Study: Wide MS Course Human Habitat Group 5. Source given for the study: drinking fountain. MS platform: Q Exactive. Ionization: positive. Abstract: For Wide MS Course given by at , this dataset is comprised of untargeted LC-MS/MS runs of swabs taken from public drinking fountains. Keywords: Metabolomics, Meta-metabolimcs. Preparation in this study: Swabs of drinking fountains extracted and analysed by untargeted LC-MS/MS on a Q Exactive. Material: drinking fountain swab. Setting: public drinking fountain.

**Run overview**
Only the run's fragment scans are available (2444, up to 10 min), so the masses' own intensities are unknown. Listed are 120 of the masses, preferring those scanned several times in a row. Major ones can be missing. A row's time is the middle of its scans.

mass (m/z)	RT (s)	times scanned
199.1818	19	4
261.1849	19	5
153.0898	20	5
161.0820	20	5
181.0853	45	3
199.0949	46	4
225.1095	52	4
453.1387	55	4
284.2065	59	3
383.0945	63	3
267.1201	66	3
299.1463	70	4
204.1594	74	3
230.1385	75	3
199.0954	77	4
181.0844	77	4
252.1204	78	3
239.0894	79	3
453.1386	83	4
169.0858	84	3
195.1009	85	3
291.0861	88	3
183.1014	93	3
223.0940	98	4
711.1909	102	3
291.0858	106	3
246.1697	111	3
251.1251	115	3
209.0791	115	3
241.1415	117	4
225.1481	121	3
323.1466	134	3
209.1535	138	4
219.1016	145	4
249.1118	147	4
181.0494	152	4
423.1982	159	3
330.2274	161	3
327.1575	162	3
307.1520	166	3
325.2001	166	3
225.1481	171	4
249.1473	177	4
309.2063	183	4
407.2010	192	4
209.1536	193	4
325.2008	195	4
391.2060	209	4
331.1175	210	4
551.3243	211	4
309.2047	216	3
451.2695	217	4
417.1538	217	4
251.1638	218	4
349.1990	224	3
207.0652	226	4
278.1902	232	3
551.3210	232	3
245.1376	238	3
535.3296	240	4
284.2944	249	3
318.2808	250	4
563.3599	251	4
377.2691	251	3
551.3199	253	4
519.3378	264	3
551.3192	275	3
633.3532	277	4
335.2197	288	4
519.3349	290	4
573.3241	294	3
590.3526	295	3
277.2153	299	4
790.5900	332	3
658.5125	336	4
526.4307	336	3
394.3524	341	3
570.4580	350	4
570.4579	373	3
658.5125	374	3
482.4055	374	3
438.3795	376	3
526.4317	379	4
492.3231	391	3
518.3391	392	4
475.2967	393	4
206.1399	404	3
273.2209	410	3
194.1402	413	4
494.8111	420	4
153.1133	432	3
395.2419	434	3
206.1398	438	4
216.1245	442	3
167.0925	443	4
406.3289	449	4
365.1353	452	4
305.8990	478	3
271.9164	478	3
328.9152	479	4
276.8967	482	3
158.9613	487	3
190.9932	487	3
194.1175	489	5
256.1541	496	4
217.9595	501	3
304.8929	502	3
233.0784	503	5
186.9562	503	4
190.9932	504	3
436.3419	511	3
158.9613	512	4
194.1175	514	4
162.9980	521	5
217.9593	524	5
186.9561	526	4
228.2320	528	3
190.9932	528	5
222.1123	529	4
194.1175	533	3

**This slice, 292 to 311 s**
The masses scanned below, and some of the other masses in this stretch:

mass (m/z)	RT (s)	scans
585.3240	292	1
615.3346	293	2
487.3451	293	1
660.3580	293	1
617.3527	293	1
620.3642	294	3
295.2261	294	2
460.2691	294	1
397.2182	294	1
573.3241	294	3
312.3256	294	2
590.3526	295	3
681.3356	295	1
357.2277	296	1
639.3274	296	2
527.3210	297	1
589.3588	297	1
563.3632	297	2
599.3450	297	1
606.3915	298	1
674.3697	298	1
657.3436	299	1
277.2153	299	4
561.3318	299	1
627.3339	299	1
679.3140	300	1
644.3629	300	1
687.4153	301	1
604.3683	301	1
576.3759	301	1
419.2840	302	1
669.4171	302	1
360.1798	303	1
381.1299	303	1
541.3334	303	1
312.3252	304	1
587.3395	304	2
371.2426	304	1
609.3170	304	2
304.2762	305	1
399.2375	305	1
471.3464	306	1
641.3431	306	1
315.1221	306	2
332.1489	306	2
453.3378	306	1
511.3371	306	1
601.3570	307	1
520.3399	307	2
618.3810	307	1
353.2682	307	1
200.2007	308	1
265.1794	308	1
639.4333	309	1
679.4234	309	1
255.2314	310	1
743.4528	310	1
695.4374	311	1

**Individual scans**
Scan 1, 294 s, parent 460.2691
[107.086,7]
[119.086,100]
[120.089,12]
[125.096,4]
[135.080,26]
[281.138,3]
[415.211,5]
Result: Formula only (level 4): C26H34O6, [M+NH4]+.
Fragment ions: m/z 415.211 C24H31O6+ (C2H7N lost); m/z 119.086 C9H11+; m/z 107.086 C8H11+

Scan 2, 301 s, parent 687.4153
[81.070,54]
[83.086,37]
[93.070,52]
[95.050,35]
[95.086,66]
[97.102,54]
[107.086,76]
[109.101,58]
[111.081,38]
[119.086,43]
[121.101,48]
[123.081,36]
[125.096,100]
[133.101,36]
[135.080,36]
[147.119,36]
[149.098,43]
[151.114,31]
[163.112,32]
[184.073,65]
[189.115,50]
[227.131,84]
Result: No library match. Candidate ion formulas, none certain: C45H55N2O4+ 0.13. Fragments with one fitting formula: 163.112 C11H15O+, 133.101 C10H13+, 119.086 C9H11+, 111.081 C7H11O+, 109.101 C8H13+, 107.086 C8H11+, 97.102 C7H13+, 95.086 C7H11+, 95.050 C6H7O+, 93.070 C7H9+, 83.086 C6H11+, 81.070 C6H9+.

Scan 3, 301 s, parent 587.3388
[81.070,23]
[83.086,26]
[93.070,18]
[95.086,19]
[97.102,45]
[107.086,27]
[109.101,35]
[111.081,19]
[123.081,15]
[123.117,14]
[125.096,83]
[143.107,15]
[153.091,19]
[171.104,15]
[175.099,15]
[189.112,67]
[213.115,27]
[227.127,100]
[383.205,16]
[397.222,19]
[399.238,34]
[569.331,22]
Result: Tentative composition C30H51O11+.
Fragment ions: m/z 569.331 C30H49O10+ (H2O lost); m/z 399.238 C21H35O7+; m/z 397.222 C21H33O7+; m/z 383.205 C20H31O7+; m/z 227.127 C12H19O4+; m/z 189.112 C9H17O4+; m/z 153.091 C9H13O2+; m/z 143.107 C8H15O2+; m/z 123.117 C9H15+; m/z 111.081 C7H11O+; m/z 109.101 C8H13+; m/z 107.086 C8H11+; m/z 97.102 C7H13+; m/z 95.086 C7H11+; m/z 93.070 C7H9+; m/z 83.086 C6H11+; m/z 81.070 C6H9+

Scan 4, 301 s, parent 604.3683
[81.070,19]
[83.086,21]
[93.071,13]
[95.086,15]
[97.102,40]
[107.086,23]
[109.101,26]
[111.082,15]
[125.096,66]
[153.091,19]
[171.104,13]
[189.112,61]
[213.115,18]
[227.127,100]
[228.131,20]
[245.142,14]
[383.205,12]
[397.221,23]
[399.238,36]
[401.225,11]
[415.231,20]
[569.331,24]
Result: Tentative composition C30H54NO11+.
Fragment ions: m/z 569.331 C30H49O10+ (H2O + NH3 lost); m/z 399.238 C21H35O7+; m/z 397.221 C21H33O7+; m/z 227.127 C12H19O4+; m/z 213.115 C14H15NO+•; m/z 189.112 C9H17O4+; m/z 171.104 C12H13N+•; m/z 153.091 C9H13O2+; m/z 109.101 C8H13+; m/z 107.086 C8H11+; m/z 97.102 C7H13+; m/z 95.086 C7H11+; m/z 83.086 C6H11+; m/z 81.070 C6H9+

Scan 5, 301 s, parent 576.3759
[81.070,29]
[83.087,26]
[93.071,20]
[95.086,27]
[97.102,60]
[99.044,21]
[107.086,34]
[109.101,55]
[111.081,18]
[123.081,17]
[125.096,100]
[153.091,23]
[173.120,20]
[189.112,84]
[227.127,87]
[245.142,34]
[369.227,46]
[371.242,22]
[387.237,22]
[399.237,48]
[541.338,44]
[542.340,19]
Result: Tentative composition C29H54NO10+.
Fragment ions: m/z 541.338 C29H49O9+ (H2O + NH3 lost); m/z 399.237 C21H35O7+; m/z 387.237 C20H35O7+; m/z 371.242 C20H35O6+; m/z 369.227 C20H33O6+; m/z 227.127 C12H19O4+; m/z 189.112 C9H17O4+; m/z 173.120 C12H15N+•; m/z 153.091 C9H13O2+; m/z 111.081 C7H11O+; m/z 109.101 C8H13+; m/z 107.086 C8H11+; m/z 99.044 C5H7O2+; m/z 97.102 C7H13+; m/z 95.086 C7H11+; m/z 81.070 C6H9+

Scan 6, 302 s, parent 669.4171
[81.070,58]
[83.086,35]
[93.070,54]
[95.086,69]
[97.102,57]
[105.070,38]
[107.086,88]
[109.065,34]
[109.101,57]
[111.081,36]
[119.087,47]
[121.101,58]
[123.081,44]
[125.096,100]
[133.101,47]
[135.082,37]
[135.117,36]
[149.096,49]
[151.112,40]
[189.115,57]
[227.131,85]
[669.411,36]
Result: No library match. Candidate ion formulas, none certain: C31H61N2O13+ 0.26. Fragments with one fitting formula: 151.112 C10H15O+, 135.117 C10H15+, 133.101 C10H13+, 111.081 C7H11O+, 109.101 C8H13+, 109.065 C7H9O+, 107.086 C8H11+, 105.070 C8H9+, 97.102 C7H13+, 95.086 C7H11+, 93.070 C7H9+, 83.086 C6H11+, 81.070 C6H9+.

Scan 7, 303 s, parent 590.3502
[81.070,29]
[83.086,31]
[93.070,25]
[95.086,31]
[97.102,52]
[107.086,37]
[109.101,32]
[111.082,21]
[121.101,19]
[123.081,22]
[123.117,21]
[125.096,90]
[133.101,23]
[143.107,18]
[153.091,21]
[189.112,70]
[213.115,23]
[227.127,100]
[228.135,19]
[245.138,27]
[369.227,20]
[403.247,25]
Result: Tentative composition C29H52NO11+. This scan alone may not settle the call.
Fragment ions: m/z 369.227 C20H33O6+; m/z 245.138 C12H21O5+; m/z 227.127 C12H19O4+; m/z 213.115 C14H15NO+•; m/z 189.112 C9H17O4+; m/z 153.091 C9H13O2+; m/z 143.107 C8H15O2+; m/z 133.101 C10H13+; m/z 123.117 C9H15+; m/z 109.101 C8H13+; m/z 107.086 C8H11+; m/z 97.102 C7H13+; m/z 95.086 C7H11+; m/z 93.070 C7H9+; m/z 83.086 C6H11+; m/z 81.070 C6H9+

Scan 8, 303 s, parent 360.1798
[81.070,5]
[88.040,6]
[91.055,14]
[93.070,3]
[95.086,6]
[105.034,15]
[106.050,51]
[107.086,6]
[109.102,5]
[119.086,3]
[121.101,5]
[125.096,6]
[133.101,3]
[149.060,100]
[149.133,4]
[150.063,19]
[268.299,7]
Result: Tentative composition C20H26NO5+. This scan alone may not settle the call.
Fragment ions: m/z 149.060 C9H9O2+; m/z 109.102 C8H13+; m/z 107.086 C8H11+; m/z 105.034 C7H5O+; m/z 95.086 C7H11+; m/z 91.055 C7H7+; m/z 81.070 C6H9+

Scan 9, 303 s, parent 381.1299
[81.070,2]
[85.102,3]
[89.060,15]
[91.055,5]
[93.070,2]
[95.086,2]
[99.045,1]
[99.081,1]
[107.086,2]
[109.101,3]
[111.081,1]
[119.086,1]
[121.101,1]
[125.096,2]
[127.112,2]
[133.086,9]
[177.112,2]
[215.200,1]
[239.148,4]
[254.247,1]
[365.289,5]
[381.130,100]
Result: Tentatively Triethylene glycol dibenzoate, O=C(OCCOCCOCCOC(=O)c1ccccc1)c1ccccc1 (C20H22O6, [M+Na]+). This ion alone may not settle the call.
Fragment ions: m/z 381.130 C20H22NaO6+ (precursor); m/z 177.112 C8H17O4+; m/z 133.086 C6H13O3+; m/z 127.112 C8H15O+; m/z 119.086 C9H11+; m/z 111.081 C7H11O+; m/z 109.101 C8H13+; m/z 107.086 C8H11+; m/z 99.081 C6H11O+; m/z 99.045 C5H7O2+; m/z 95.086 C7H11+; m/z 93.070 C7H9+; m/z 91.055 C7H7+; m/z 89.060 C4H9O2+; m/z 85.102 C6H13+; m/z 81.070 C6H9+

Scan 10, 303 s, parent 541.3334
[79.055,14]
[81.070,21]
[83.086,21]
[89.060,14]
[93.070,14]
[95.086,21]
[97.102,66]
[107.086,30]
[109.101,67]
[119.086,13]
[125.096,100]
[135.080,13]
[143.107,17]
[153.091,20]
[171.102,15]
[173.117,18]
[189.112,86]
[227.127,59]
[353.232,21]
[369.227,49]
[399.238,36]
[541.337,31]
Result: Tentative composition C27H50NaO9+. This spectrum alone may not be enough to confirm it.
Fragment ions: m/z 541.337 C27H50NaO9+ (precursor); m/z 399.238 C21H35O7+; m/z 369.227 C20H33O6+; m/z 353.232 C20H33O5+; m/z 227.127 C12H19O4+; m/z 189.112 C9H17O4+; m/z 173.117 C9H17O3+; m/z 171.102 C9H15O3+; m/z 153.091 C9H13O2+; m/z 143.107 C8H15O2+; m/z 119.086 C9H11+; m/z 109.101 C8H13+; m/z 107.086 C8H11+; m/z 97.102 C7H13+; m/z 95.086 C7H11+; m/z 93.070 C7H9+; m/z 89.060 C4H9O2+; m/z 83.086 C6H11+; m/z 81.070 C6H9+; m/z 79.055 C6H7+
Possible structures for C27H50O9 [M+Na]+ (probability): CCCCCCCCC(CC(=O)O)OC(=O)CC(CCCCCCC)OC1OC(C)C(O)C(O)C1O (in silico) (8%); CCCCCCCC(CC(=O)OC)OC(=O)CC(CCCCCCC)OC1OC(C)C(O)C(O)C1O (in silico) (3%); not listed (89%)

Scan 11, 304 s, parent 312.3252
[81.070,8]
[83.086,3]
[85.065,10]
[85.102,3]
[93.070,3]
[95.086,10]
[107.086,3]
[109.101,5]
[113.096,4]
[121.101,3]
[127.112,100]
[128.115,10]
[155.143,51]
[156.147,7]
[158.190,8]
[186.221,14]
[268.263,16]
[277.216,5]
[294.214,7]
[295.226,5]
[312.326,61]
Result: Ion formula C20H42NO+; adduct and structure open.
Fragment ions: m/z 312.326 C20H42NO+ (precursor); m/z 268.263 C17H34NO+ (C3H8 lost); m/z 186.221 C12H28N+; m/z 158.190 C10H24N+; m/z 155.143 C10H19O+; m/z 127.112 C8H15O+; m/z 113.096 C7H13O+; m/z 109.101 C8H13+; m/z 95.086 C7H11+; m/z 85.065 C5H9O+; m/z 81.070 C6H9+

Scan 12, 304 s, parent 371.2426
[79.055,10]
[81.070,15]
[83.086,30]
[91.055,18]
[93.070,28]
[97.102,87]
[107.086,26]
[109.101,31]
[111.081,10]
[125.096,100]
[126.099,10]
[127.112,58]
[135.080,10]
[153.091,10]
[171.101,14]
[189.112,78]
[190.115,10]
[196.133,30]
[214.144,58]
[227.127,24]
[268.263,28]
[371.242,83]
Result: Ion C20H35O6+, likely [M+H]+ of C20H34O6; structure open.
Fragment ions: m/z 371.242 C20H35O6+ (precursor); m/z 227.127 C12H19O4+; m/z 189.112 C9H17O4+; m/z 171.101 C9H15O3+; m/z 153.091 C9H13O2+; m/z 127.112 C8H15O+; m/z 111.081 C7H11O+; m/z 109.101 C8H13+; m/z 107.086 C8H11+; m/z 97.102 C7H13+; m/z 93.070 C7H9+; m/z 91.055 C7H7+; m/z 83.086 C6H11+; m/z 81.070 C6H9+; m/z 79.055 C6H7+

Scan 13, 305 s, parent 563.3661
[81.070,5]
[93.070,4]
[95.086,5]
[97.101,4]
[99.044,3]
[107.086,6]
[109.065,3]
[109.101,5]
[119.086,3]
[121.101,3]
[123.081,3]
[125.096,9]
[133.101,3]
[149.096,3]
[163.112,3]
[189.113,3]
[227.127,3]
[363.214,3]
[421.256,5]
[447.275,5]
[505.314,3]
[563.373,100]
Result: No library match. No formula scored well. Fragments with one fitting formula: 163.112 C11H15O+, 133.101 C10H13+, 119.086 C9H11+, 109.101 C8H13+, 109.065 C7H9O+, 107.086 C8H11+, 99.044 C5H7O2+, 97.101 C7H13+, 95.086 C7H11+, 93.070 C7H9+, 81.070 C6H9+.

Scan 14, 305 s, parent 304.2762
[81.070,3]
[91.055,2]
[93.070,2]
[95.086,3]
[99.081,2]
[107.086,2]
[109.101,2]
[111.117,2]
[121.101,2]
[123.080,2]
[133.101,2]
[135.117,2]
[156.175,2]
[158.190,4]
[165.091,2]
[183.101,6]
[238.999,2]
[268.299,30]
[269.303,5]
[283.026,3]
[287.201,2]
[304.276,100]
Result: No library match. No formula scored well. Losses from the precursor: HCl to 268.299. Fragments with one fitting formula: 158.190 C10H24N+, 156.175 C10H22N+, 135.117 C10H15+, 133.101 C10H13+, 111.117 C8H15+, 109.101 C8H13+, 107.086 C8H11+, 99.081 C6H11O+, 95.086 C7H11+, 93.070 C7H9+, 91.055 C7H7+, 81.070 C6H9+.

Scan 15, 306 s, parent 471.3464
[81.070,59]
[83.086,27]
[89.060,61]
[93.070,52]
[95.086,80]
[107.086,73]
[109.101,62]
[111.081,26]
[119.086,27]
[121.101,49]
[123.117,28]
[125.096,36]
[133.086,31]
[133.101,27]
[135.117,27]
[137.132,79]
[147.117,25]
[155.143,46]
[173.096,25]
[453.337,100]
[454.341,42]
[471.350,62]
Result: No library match. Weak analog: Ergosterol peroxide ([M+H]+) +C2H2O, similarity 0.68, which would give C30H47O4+. No formula scored well. Losses from the precursor: H2O to 453.337. Fragments with one fitting formula: 155.143 C10H19O+, 147.117 C11H15+, 137.132 C10H17+, 135.117 C10H15+, 133.101 C10H13+, 133.086 C6H13O3+, 123.117 C9H15+, 119.086 C9H11+, 111.081 C7H11O+, 109.101 C8H13+, 107.086 C8H11+, 95.086 C7H11+, 93.070 C7H9+, 89.060 C4H9O2+, 83.086 C6H11+, 81.070 C6H9+. Often a marker: 133.086 (polyethylene glycol unit), 89.060 (polyethylene glycol unit); isomers are possible.

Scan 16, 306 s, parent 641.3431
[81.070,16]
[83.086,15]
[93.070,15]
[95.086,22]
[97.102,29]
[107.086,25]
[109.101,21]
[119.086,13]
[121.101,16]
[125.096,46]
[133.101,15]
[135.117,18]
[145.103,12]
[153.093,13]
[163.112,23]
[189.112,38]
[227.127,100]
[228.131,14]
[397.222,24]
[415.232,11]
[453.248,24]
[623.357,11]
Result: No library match. Candidate ion formulas, none certain: C35H49N2O9+ 0.23. Fragments with one fitting formula: 163.112 C11H15O+, 135.117 C10H15+, 133.101 C10H13+, 119.086 C9H11+, 109.101 C8H13+, 107.086 C8H11+, 97.102 C7H13+, 95.086 C7H11+, 93.070 C7H9+, 83.086 C6H11+, 81.070 C6H9+.

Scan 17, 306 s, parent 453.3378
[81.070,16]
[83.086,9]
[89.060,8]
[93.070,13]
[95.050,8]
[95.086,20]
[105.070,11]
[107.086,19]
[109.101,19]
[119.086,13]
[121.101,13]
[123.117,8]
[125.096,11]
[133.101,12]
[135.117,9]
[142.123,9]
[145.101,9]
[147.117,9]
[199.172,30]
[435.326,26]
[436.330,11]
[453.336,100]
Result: Ion formula C30H45O3+; adduct and structure open.
Fragment ions: m/z 453.336 C30H45O3+ (precursor); m/z 435.326 C30H43O2+ (H2O lost); m/z 147.117 C11H15+; m/z 145.101 C11H13+; m/z 135.117 C10H15+; m/z 133.101 C10H13+; m/z 123.117 C9H15+; m/z 119.086 C9H11+; m/z 109.101 C8H13+; m/z 107.086 C8H11+; m/z 105.070 C8H9+; m/z 95.086 C7H11+; m/z 95.050 C6H7O+; m/z 93.070 C7H9+; m/z 83.086 C6H11+; m/z 81.070 C6H9+

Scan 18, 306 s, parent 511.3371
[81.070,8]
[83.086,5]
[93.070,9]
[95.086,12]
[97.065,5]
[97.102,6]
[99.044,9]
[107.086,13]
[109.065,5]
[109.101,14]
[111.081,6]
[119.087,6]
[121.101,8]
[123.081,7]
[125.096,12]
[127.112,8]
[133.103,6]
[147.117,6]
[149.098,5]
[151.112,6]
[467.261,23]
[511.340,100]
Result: Tentative composition C30H48NaO5+.
Fragment ions: m/z 511.340 C30H48NaO5+ (precursor); m/z 151.112 C10H15O+; m/z 147.117 C11H15+; m/z 127.112 C8H15O+; m/z 111.081 C7H11O+; m/z 109.101 C8H13+; m/z 109.065 C7H9O+; m/z 107.086 C8H11+; m/z 99.044 C5H7O2+; m/z 97.102 C7H13+; m/z 97.065 C6H9O+; m/z 95.086 C7H11+; m/z 93.070 C7H9+; m/z 83.086 C6H11+; m/z 81.070 C6H9+

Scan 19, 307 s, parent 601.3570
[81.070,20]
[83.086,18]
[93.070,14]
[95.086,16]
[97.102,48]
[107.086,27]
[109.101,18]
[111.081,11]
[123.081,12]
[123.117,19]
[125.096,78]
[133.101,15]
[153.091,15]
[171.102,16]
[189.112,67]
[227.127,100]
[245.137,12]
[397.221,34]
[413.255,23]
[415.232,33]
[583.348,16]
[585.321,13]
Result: Ion formula C31H53O11+; adduct and structure open. This ion alone may not settle the call.
Fragment ions: m/z 583.348 C31H51O10+ (H2O lost); m/z 415.232 C21H35O8+; m/z 413.255 C22H37O7+; m/z 397.221 C21H33O7+; m/z 227.127 C12H19O4+; m/z 189.112 C9H17O4+; m/z 171.102 C9H15O3+; m/z 153.091 C9H13O2+; m/z 133.101 C10H13+; m/z 123.117 C9H15+; m/z 111.081 C7H11O+; m/z 109.101 C8H13+; m/z 107.086 C8H11+; m/z 97.102 C7H13+; m/z 95.086 C7H11+; m/z 93.070 C7H9+; m/z 83.086 C6H11+; m/z 81.070 C6H9+

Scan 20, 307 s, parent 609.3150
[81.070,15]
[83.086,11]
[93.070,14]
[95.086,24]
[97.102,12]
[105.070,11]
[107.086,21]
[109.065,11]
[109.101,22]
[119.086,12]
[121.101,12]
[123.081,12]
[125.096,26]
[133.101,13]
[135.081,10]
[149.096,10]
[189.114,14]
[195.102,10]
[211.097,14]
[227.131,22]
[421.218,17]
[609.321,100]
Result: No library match. No formula scored well. Fragments with one fitting formula: 133.101 C10H13+, 119.086 C9H11+, 109.101 C8H13+, 109.065 C7H9O+, 107.086 C8H11+, 105.070 C8H9+, 97.102 C7H13+, 95.086 C7H11+, 93.070 C7H9+, 83.086 C6H11+, 81.070 C6H9+.

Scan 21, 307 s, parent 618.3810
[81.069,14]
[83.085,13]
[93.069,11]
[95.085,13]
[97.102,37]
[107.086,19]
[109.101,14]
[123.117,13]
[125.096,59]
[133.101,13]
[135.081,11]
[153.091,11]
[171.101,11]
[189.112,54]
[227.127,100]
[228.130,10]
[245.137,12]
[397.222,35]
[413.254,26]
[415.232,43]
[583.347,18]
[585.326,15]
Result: Tentative composition C31H56NO11+.
Fragment ions: m/z 583.347 C31H51O10+ (H2O + NH3 lost); m/z 415.232 C21H35O8+; m/z 413.254 C22H37O7+; m/z 397.222 C21H33O7+; m/z 227.127 C12H19O4+; m/z 189.112 C9H17O4+; m/z 153.091 C9H13O2+; m/z 133.101 C10H13+; m/z 123.117 C9H15+; m/z 109.101 C8H13+; m/z 107.086 C8H11+; m/z 97.102 C7H13+; m/z 95.085 C7H11+; m/z 93.069 C7H9+; m/z 83.085 C6H11+; m/z 81.069 C6H9+

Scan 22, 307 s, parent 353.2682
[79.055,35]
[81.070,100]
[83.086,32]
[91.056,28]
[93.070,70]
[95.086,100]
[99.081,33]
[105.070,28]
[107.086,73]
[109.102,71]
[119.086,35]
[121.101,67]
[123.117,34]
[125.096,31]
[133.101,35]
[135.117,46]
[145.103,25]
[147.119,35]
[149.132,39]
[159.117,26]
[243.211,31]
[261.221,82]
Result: Ion C21H37O4+, likely [M+H]+ of C21H36O4; structure open. Likely class: Fatty Acyls.
Fragment ions: m/z 261.221 C18H29O+ (C3H8O3 lost); m/z 243.211 C18H27+; m/z 159.117 C12H15+; m/z 149.132 C11H17+; m/z 135.117 C10H15+; m/z 133.101 C10H13+; m/z 123.117 C9H15+; m/z 119.086 C9H11+; m/z 109.102 C8H13+; m/z 107.086 C8H11+; m/z 105.070 C8H9+; m/z 99.081 C6H11O+; m/z 95.086 C7H11+; m/z 93.070 C7H9+; m/z 83.086 C6H11+; m/z 81.070 C6H9+; m/z 79.055 C6H7+

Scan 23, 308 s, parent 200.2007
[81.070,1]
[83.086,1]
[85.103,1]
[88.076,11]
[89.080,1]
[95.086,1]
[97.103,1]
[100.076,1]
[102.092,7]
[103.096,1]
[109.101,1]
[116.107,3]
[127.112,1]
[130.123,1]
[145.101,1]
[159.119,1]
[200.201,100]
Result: [M+H]+ of C12H25NO; probably Dodecanamide, CCCCCCCCCCCC(N)=O or a near isomer.
Fragment ions: m/z 200.201 C12H26NO+ (precursor); m/z 130.123 C7H16NO+ (C5H10 lost); m/z 127.112 C8H15O+ (C4H11N lost); m/z 116.107 C6H14NO+ (C6H12 lost); m/z 109.101 C8H13+; m/z 102.092 C5H12NO+ (C7H14 lost); m/z 100.076 C5H10NO+; m/z 95.086 C7H11+; m/z 88.076 C4H10NO+; m/z 83.086 C6H11+; m/z 81.070 C6H9+

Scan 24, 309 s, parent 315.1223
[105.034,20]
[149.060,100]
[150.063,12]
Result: [M+H]+ of C18H18O5; probably Diethylene glycol dibenzoate, O=C(OCCOCCOC(=O)c1ccccc1)c1ccccc1 or a near isomer.
Fragment ions: m/z 149.060 C9H9O2+; m/z 105.034 C7H5O+
Possible structures for C18H18O5 [M+H]+ (probability): Diethylene glycol dibenzoate, O=C(OCCOCCOC(=O)c1ccccc1)c1ccccc1 (42%); not listed (58%)

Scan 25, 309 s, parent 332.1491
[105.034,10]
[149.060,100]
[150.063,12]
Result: Elutes with scan 24, and together they fit one molecule, C18H18O5, as [M+H]+ there and [M+NH4]+ here. [M+NH4]+ of C18H18O5, probably Diethylene glycol dibenzoate, O=C(OCCOCCOC(=O)c1ccccc1)c1ccccc1.
Fragment ions: m/z 149.060 C9H9O2+; m/z 105.034 C7H5O+ benzoyl
Possible structures for C18H18O5 [M+NH4]+ (probability): Diethylene glycol dibenzoate, O=C(OCCOCCOC(=O)c1ccccc1)c1ccccc1 (86%); not listed (14%)

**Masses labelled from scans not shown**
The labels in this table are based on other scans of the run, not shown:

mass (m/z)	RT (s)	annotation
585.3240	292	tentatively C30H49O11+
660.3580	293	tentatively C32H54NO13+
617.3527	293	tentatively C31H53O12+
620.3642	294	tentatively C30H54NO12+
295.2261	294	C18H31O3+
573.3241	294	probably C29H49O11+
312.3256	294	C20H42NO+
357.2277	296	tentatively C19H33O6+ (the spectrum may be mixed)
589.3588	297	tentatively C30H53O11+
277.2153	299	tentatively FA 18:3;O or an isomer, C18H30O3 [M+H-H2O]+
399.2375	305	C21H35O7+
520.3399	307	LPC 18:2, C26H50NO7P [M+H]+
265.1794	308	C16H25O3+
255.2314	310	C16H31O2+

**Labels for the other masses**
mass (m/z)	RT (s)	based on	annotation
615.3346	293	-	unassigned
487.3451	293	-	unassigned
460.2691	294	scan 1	probably C26H34O6 [M+NH4]+
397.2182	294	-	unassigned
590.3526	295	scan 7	tentatively C29H52NO11+
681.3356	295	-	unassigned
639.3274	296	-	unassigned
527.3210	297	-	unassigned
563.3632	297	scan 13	unassigned
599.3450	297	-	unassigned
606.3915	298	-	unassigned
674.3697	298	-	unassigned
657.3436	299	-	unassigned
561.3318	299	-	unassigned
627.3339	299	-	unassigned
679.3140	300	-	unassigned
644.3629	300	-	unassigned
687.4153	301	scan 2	unassigned
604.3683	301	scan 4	tentatively C30H54NO11+
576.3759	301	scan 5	tentatively C29H54NO10+
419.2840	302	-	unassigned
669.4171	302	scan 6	unassigned
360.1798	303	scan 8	tentatively C20H26NO5+
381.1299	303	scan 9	tentatively Triethylene glycol dibenzoate, C20H22O6 [M+Na]+, usually a lab contaminant
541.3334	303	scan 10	tentatively C27H50NaO9+
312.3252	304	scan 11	C20H42NO+
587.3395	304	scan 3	tentatively C30H51O11+
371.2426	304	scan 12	probably C20H34O6 [M+H]+
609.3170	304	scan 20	unassigned
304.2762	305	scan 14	unassigned
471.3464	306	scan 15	unassigned
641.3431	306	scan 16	unassigned
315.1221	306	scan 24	likely Diethylene glycol dibenzoate or an isomer, C18H18O5 [M+H]+, usually a lab contaminant
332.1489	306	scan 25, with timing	probably [M+NH4]+ of the molecule that gives 315.1221 (likely Diethylene glycol dibenzoate or an isomer), usually a lab contaminant
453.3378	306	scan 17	C30H45O3+
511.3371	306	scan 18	tentatively C30H48NaO5+
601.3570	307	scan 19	probably C31H53O11+
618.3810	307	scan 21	tentatively C31H56NO11+
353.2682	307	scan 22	probably C21H36O4 [M+H]+
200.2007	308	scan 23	likely Dodecanamide or an isomer, C12H25NO [M+H]+, usually a lab contaminant
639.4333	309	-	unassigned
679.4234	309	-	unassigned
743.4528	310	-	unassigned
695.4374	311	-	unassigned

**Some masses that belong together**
- At 306 s, 2 masses probably come from one molecule, likely Diethylene glycol dibenzoate or an isomer (C18H18O5), usually a lab contaminant: 315.1221 [M+H]+ and 332.1489 [M+NH4]+.